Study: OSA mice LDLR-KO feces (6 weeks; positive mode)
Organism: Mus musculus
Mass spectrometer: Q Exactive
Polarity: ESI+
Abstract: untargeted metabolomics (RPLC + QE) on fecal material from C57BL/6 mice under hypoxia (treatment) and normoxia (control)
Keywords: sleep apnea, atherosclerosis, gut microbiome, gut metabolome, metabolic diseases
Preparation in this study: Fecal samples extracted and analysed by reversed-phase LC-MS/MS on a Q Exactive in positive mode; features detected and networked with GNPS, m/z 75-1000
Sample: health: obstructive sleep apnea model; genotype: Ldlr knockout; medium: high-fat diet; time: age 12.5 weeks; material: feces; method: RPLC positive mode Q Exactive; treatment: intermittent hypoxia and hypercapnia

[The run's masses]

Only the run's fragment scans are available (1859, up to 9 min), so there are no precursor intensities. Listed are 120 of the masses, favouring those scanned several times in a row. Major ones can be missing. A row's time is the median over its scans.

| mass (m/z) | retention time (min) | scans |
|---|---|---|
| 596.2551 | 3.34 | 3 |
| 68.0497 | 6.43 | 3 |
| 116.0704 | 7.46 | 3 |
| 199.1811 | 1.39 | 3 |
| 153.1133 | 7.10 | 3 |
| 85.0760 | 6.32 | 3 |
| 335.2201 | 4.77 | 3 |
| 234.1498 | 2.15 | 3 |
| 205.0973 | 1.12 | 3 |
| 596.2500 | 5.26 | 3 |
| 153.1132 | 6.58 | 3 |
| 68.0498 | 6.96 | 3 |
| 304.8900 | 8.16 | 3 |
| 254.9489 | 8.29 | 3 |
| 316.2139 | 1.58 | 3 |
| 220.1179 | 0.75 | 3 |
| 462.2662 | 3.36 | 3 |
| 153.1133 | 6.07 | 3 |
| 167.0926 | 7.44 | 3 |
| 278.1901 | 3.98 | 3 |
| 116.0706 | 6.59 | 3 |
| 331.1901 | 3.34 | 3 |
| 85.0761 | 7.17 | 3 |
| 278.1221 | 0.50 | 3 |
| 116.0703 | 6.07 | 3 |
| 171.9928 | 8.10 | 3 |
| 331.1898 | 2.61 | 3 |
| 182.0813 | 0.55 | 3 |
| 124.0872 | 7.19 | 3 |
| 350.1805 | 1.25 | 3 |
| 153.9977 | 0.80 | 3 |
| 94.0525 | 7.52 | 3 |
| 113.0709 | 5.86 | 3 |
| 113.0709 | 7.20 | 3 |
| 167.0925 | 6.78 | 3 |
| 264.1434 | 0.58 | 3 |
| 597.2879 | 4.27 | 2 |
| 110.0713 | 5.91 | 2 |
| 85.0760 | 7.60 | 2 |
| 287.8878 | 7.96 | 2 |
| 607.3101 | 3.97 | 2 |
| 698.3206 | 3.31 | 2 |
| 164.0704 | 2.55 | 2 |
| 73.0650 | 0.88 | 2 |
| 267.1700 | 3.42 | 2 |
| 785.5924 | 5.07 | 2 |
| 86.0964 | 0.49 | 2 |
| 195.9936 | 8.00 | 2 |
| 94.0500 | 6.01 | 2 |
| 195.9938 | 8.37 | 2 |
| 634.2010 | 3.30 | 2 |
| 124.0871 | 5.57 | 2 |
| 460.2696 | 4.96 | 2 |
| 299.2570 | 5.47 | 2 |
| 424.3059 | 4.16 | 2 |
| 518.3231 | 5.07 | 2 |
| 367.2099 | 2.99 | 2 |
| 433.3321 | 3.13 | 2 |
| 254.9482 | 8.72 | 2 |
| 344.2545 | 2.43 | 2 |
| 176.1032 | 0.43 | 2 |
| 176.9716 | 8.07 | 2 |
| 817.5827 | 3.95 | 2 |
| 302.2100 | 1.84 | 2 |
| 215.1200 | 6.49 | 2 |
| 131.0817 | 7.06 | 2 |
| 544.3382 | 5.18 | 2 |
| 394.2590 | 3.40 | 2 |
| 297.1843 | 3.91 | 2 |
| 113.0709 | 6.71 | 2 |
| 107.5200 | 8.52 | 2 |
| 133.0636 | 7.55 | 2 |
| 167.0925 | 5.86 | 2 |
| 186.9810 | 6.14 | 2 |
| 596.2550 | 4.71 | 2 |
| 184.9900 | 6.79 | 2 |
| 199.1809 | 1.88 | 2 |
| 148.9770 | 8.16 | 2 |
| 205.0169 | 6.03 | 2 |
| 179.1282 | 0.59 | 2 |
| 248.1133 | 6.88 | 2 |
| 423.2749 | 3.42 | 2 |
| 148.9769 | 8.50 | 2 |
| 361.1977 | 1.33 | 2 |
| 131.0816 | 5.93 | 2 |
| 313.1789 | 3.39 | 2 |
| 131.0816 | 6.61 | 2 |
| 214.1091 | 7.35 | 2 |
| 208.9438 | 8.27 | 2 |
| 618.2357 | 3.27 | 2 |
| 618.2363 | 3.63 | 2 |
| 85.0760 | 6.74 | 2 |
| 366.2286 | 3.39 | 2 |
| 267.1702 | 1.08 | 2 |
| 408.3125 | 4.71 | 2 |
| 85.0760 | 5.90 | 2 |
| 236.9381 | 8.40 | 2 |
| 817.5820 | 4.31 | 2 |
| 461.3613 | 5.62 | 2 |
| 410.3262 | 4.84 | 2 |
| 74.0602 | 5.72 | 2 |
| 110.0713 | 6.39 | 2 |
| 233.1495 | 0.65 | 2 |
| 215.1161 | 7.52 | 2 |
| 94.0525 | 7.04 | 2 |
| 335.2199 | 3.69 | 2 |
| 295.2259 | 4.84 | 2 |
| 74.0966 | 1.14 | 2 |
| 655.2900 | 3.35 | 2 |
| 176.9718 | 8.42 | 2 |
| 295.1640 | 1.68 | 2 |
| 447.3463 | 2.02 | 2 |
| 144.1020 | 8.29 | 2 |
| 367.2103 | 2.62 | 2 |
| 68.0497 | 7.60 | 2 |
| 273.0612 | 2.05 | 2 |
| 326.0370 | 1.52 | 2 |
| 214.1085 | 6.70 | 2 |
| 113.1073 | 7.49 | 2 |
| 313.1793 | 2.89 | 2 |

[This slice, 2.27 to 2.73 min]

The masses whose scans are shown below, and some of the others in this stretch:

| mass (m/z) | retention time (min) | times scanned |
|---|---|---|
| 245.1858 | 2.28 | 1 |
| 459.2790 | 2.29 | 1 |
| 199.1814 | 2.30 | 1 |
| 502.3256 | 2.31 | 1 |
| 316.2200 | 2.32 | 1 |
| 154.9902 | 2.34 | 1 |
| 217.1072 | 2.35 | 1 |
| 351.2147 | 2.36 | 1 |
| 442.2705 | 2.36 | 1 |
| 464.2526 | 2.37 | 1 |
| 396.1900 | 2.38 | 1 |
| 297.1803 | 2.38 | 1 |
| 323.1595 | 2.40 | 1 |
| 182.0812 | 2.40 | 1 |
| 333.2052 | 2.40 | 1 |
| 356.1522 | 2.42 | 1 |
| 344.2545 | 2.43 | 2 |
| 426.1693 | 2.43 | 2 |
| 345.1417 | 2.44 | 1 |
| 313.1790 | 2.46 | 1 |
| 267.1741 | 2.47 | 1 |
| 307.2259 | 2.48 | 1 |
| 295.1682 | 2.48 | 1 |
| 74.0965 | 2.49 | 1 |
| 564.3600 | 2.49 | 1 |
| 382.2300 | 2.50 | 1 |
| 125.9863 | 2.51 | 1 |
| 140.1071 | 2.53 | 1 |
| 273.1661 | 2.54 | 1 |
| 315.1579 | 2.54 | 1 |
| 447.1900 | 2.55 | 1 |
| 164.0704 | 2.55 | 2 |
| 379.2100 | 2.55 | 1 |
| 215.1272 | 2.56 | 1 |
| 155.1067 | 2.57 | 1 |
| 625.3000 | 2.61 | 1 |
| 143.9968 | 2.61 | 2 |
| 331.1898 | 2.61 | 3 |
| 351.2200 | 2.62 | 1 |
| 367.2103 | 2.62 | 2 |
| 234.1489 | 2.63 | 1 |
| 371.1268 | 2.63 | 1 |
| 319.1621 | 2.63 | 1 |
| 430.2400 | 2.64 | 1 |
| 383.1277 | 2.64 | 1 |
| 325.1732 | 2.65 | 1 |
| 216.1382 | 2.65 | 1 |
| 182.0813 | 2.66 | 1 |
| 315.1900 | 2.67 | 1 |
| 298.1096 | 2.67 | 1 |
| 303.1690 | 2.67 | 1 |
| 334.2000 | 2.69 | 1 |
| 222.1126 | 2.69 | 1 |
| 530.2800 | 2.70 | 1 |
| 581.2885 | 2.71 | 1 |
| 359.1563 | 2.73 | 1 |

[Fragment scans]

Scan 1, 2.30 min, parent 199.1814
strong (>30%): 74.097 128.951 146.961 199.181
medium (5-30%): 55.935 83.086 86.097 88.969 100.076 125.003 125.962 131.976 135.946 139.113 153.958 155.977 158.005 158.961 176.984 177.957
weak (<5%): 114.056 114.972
Tentative composition C11H23N2O+. This scan alone may not settle the call. Much of the strong signal is not assigned to this ion.

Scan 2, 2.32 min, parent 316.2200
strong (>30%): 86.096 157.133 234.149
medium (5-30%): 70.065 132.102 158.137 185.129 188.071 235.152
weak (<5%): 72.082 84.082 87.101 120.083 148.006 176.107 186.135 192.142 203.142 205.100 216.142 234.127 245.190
Low-mass fragments fit 86.096 C5H12N+, 70.065 C4H8N+. Often a marker: 86.096 (leucine or isoleucine immonium); isomers are possible.

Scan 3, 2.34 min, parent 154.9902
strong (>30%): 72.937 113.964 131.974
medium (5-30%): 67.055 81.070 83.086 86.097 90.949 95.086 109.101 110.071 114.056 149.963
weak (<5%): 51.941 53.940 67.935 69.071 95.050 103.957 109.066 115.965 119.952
Reads as inorganic or metal-containing ion.

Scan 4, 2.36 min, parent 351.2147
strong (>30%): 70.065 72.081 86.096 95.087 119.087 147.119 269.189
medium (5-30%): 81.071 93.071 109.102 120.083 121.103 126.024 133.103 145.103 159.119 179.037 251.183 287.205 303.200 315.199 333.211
Low-mass fragments fit 93.071 C7H9+, 86.096 C5H12N+, 81.071 C6H9+, 72.081 C4H10N+, 70.065 C4H8N+. Often a marker: 86.096 (leucine or isoleucine immonium), 70.065 (proline immonium); isomers are possible.

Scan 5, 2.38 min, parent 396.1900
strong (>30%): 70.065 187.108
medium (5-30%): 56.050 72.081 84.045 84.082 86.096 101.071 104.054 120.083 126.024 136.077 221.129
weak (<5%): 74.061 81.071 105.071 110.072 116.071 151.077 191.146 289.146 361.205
Low-mass fragments fit 101.071 C4H9N2O+, 86.096 C5H12N+, 84.082 C5H10N+, 84.045 C4H6NO+, 72.081 C4H10N+, 70.065 C4H8N+, 56.050 C3H6N+. Often a marker: 86.096 (leucine or isoleucine immonium), 84.045 (glutamate or glutamine fragment), 70.065 (proline immonium); isomers are possible.

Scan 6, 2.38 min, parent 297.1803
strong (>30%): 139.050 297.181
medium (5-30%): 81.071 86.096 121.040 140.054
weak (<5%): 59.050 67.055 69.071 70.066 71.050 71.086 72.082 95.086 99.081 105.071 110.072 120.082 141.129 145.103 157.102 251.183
Tentative composition C15H25N2O4+. This scan alone may not settle the call.
Peak formulas, by exact mass: 297.181: C15H25N2O4+ precursor | 139.050: C6H7N2O2+ | 121.040: C6H5N2O+ | 86.096: C5H12N+ | 81.071: C6H9+ | 71.050: C4H7O+ | 69.071: C5H9+

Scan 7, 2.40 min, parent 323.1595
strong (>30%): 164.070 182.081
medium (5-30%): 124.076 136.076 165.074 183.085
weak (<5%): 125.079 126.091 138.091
Tentative composition C16H23N2O5+.
Peak formulas, by exact mass: 182.081: C9H12NO3+ | 164.070: C9H10NO2+ | 136.076: C8H10NO+ | 124.076: C7H10NO+

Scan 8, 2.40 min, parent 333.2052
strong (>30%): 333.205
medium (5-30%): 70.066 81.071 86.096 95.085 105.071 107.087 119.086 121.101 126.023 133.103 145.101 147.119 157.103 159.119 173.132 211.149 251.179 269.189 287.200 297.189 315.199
Losses from the precursor: CH2O2 to 287.200, CH2O2 + H2O to 269.189. Low-mass fragments fit 145.101 C11H13+, 121.101 C9H13+, 119.086 C9H11+, 95.085 C7H11+, 86.096 C5H12N+, 81.071 C6H9+, 70.066 C4H8N+. Often a marker: 86.096 (leucine or isoleucine immonium), 70.066 (proline immonium); isomers are possible.

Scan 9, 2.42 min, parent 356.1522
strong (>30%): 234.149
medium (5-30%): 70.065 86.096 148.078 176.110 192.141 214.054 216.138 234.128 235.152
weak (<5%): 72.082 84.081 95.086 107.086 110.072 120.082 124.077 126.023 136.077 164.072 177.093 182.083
Candidate ion formulas, none certain: C17H26NO5S+ 0.45. Low-mass fragments fit 86.096 C5H12N+, 70.065 C4H8N+.

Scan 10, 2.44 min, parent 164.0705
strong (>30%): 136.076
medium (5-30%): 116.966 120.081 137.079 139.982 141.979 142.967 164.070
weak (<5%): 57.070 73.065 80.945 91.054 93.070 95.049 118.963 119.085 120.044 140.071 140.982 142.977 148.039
Tentatively Tyrosine, NC(Cc1ccc(O)cc1)C(=O)O or a related isomer (C9H11NO3, [M+H-H2O]+).
Peak formulas, by exact mass: 164.070: C9H10NO2+ precursor | 136.076: C8H10NO+ loss of CO | 120.081: C8H10N+ loss of CO2 | 120.044: C7H6NO+ loss of C2H4O
Chance of each structure for C9H11NO3 [M+H-H2O]+: Tyrosine, NC(Cc1ccc(O)cc1)C(=O)O (0.07) | 3-Hydroxyphenylalanine, NC(Cc1cccc(O)c1)C(=O)O (0.03) | none of these (0.90)

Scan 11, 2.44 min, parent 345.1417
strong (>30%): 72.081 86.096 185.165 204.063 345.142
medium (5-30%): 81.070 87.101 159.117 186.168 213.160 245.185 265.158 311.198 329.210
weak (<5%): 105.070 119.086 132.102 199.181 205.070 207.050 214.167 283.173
Low-mass fragments fit 159.117 C12H15+, 86.096 C5H12N+, 81.070 C6H9+, 72.081 C4H10N+. Often a marker: 86.096 (leucine or isoleucine immonium); isomers are possible.

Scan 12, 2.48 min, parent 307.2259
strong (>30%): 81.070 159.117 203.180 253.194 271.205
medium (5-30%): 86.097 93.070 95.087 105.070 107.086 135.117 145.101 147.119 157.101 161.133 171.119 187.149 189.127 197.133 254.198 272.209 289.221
Losses from the precursor: 2 H2O to 271.205, 3 H2O to 253.194. Low-mass fragments fit 161.133 C12H17+, 159.117 C12H15+, 145.101 C11H13+, 135.117 C10H15+, 107.086 C8H11+, 105.070 C8H9+, 95.087 C7H11+, 93.070 C7H9+, 86.097 C5H12N+, 81.070 C6H9+. Often a marker: 86.097 (leucine or isoleucine immonium); isomers are possible.

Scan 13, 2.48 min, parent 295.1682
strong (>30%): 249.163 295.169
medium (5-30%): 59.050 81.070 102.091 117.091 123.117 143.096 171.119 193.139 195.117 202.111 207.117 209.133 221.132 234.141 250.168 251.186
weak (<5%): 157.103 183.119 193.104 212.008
Composition C20H23O2+; not identified further. This scan alone may not settle the call.
Peak formulas, by exact mass: 295.169: C20H23O2+ precursor | 249.163: C19H21+ loss of CH2O2 | 221.132: C17H17+ loss of C3H6O2 | 209.133: C16H17+ loss of C4H6O2 | 207.117: C16H15+ loss of C4H8O2 | 195.117: C15H15+ | 123.117: C9H15+ | 117.091: C6H13O2+ | 81.070: C6H9+ | 59.050: C3H7O+
Chance of each structure for C20H22O2 [M+H]+: C=C(C)c1ccc2c(c1)CCC1C3=C(CCC21C)C(=O)OC3 (0.20) | MF-EA-705alpha, C=CC=Cc1cc(C)ccc1C(C)=CC=CC=CCC(=O)O (0.04) | none of these (0.76)

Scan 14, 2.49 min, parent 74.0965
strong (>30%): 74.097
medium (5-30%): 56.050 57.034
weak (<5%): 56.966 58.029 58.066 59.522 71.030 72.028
C4H12N+; most likely C4H11N as [M+H]+. No structure assigned.

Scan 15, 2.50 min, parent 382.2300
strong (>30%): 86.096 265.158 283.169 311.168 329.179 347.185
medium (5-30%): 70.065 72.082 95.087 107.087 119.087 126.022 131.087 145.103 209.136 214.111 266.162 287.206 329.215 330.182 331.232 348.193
Low-mass fragments fit 95.087 C7H11+, 86.096 C5H12N+, 72.082 C4H10N+, 70.065 C4H8N+. Often a marker: 86.096 (leucine or isoleucine immonium), 70.065 (proline immonium); isomers are possible.

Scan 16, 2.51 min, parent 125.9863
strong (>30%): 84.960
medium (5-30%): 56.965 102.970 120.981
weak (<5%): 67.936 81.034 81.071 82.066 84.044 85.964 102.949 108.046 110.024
Likely calcium adduct ion: CaC3H4NO2+.

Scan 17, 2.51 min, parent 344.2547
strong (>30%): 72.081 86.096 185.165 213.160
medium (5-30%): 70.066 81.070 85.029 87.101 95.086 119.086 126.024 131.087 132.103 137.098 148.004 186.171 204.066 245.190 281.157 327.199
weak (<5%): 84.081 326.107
C17H34N3O4+; most likely C17H33N3O4 as [M+H]+. No structure assigned. Likely class: Polypeptides.
Peak formulas, by exact mass: 213.160: C11H21N2O2+ | 185.165: C10H21N2O+ | 119.086: C9H11+ | 95.086: C7H11+ | 86.096: C5H12N+ | 85.029: C4H5O2+ | 81.070: C6H9+ | 72.081: C4H10N+ | 70.066: C4H8N+
Chance of each structure for C17H33N3O4 [M+H]+: Val-Ile-Ile, CCC(C)C(NC(=O)C(NC(=O)C(N)C(C)C)C(C)CC)C(=O)O (0.06) | Val-Ile-Leu, CCC(C)C(NC(=O)C(N)C(C)C)C(=O)NC(CC(C)C)C(=O)O (0.04) | Val-Leu-Ile, CCC(C)C(NC(=O)C(CC(C)C)NC(=O)C(N)C(C)C)C(=O)O (0.03) | none of these (0.87)

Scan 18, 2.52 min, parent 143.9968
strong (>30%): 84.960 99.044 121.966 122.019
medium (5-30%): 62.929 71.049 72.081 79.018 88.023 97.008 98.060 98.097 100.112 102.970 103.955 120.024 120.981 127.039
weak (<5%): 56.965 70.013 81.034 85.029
Low-mass fragments fit 79.018 C5H3O+.

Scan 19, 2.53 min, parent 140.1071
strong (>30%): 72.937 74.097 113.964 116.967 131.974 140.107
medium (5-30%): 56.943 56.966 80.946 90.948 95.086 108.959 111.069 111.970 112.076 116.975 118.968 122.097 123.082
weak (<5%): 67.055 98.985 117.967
Tentative composition C8H14NO+.

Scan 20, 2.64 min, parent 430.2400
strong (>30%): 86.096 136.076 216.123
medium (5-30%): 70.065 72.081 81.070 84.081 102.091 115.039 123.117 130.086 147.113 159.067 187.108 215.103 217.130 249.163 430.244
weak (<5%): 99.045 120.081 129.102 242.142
Tentative composition C21H36NO8+.
Peak formulas, by exact mass: 430.244: C21H36NO8+ precursor | 249.163: C19H21+ | 216.123: C10H18NO4+ | 159.067: C10H9NO+• | 136.076: C8H10NO+ | 130.086: C6H12NO2+ | 123.117: C9H15+ | 120.081: C8H10N+ | 115.039: C5H7O3+ | 102.091: C5H12NO+ | 86.096: C5H12N+ | 84.081: C5H10N+ | 81.070: C6H9+ | 72.081: C4H10N+ | 70.065: C4H8N+
Chance of each structure for C21H35NO8 [M+H]+: CC1(C)CC(OC(=O)CCCC(=O)O)CC(C)(C)N1CCOC(=O)CCCC(=O)O (in silico) (0.14) | none of these (0.86)

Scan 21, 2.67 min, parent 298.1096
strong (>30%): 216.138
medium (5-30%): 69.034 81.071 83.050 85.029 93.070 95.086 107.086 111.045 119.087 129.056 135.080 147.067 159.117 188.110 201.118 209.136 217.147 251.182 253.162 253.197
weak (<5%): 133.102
Candidate ion formulas, none certain: C14H20NO4S+ 0.16. Low-mass fragments fit 159.117 C12H15+, 107.086 C8H11+, 95.086 C7H11+, 93.070 C7H9+, 85.029 C4H5O2+, 83.050 C5H7O+, 81.071 C6H9+, 69.034 C4H5O+.

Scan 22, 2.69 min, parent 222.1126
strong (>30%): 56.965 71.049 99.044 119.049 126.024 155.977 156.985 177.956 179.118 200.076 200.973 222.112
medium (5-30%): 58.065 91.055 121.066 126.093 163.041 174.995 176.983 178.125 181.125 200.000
Tentative composition C12H16NO3+. Much of the strong signal is not assigned to this ion.

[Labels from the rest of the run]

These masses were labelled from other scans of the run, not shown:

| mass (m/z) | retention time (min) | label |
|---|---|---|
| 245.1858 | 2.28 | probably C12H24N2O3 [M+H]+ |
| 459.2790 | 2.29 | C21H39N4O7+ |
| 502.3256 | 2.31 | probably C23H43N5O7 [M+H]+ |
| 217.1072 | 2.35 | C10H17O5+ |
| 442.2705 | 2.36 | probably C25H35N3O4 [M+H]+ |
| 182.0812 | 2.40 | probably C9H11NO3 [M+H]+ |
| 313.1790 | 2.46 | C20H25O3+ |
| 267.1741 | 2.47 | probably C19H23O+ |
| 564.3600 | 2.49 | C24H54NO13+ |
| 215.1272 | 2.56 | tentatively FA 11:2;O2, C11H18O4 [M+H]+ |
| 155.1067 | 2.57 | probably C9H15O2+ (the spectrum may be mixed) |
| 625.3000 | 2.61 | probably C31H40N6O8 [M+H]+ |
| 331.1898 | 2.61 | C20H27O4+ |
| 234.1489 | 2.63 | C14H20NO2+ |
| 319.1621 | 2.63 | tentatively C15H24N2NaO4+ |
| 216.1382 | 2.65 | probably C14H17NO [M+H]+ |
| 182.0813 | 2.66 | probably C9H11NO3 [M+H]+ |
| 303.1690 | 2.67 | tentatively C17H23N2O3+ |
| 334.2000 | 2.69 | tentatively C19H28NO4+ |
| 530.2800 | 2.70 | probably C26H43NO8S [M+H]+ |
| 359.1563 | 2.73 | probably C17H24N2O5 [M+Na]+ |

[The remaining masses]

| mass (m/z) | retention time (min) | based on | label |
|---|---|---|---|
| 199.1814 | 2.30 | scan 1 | tentatively C11H23N2O+ (the spectrum may be mixed) |
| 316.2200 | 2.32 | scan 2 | no label |
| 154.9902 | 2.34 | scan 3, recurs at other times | probably an inorganic or metal-containing ion (perhaps background, or a peak's tail) |
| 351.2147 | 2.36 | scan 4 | no label |
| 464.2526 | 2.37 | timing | probably [M+Na]+ of the molecule that gives 442.2705 (C25H35N3O4) |
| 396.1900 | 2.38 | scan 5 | no label |
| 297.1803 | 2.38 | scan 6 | tentatively C15H25N2O4+ |
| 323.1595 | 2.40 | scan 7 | tentatively C16H23N2O5+ |
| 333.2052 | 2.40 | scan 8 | no label |
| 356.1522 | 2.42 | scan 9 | no label |
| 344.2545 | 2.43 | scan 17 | probably C17H33N3O4 [M+H]+ |
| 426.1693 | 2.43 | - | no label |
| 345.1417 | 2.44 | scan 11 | no label |
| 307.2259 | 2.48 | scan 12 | no label |
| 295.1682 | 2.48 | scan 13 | probably C20H23O2+ |
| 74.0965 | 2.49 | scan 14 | probably C4H11N [M+H]+ |
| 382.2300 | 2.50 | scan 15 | no label |
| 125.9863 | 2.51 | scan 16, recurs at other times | probably a calcium adduct ion (perhaps background, or a peak's tail) |
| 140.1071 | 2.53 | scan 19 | tentatively C8H14NO+ |
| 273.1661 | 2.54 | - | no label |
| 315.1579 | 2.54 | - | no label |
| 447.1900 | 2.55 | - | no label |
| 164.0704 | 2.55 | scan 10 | tentatively Tyrosine or an isomer, C9H11NO3 [M+H-H2O]+ |
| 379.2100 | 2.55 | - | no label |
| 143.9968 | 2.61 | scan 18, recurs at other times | no label (perhaps background, or a peak's tail) |
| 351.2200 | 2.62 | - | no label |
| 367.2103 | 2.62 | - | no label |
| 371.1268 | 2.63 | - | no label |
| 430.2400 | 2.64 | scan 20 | tentatively C21H36NO8+ |
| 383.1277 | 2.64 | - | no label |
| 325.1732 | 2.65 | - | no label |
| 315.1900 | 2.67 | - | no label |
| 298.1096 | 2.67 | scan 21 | no label |
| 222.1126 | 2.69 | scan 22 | tentatively C12H16NO3+ (the spectrum may be mixed) |
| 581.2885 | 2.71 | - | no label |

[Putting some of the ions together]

- At 2.36 min, 2 masses probably come from one molecule, C25H35N3O4: 442.2705 [M+H]+ and 464.2526 [M+Na]+.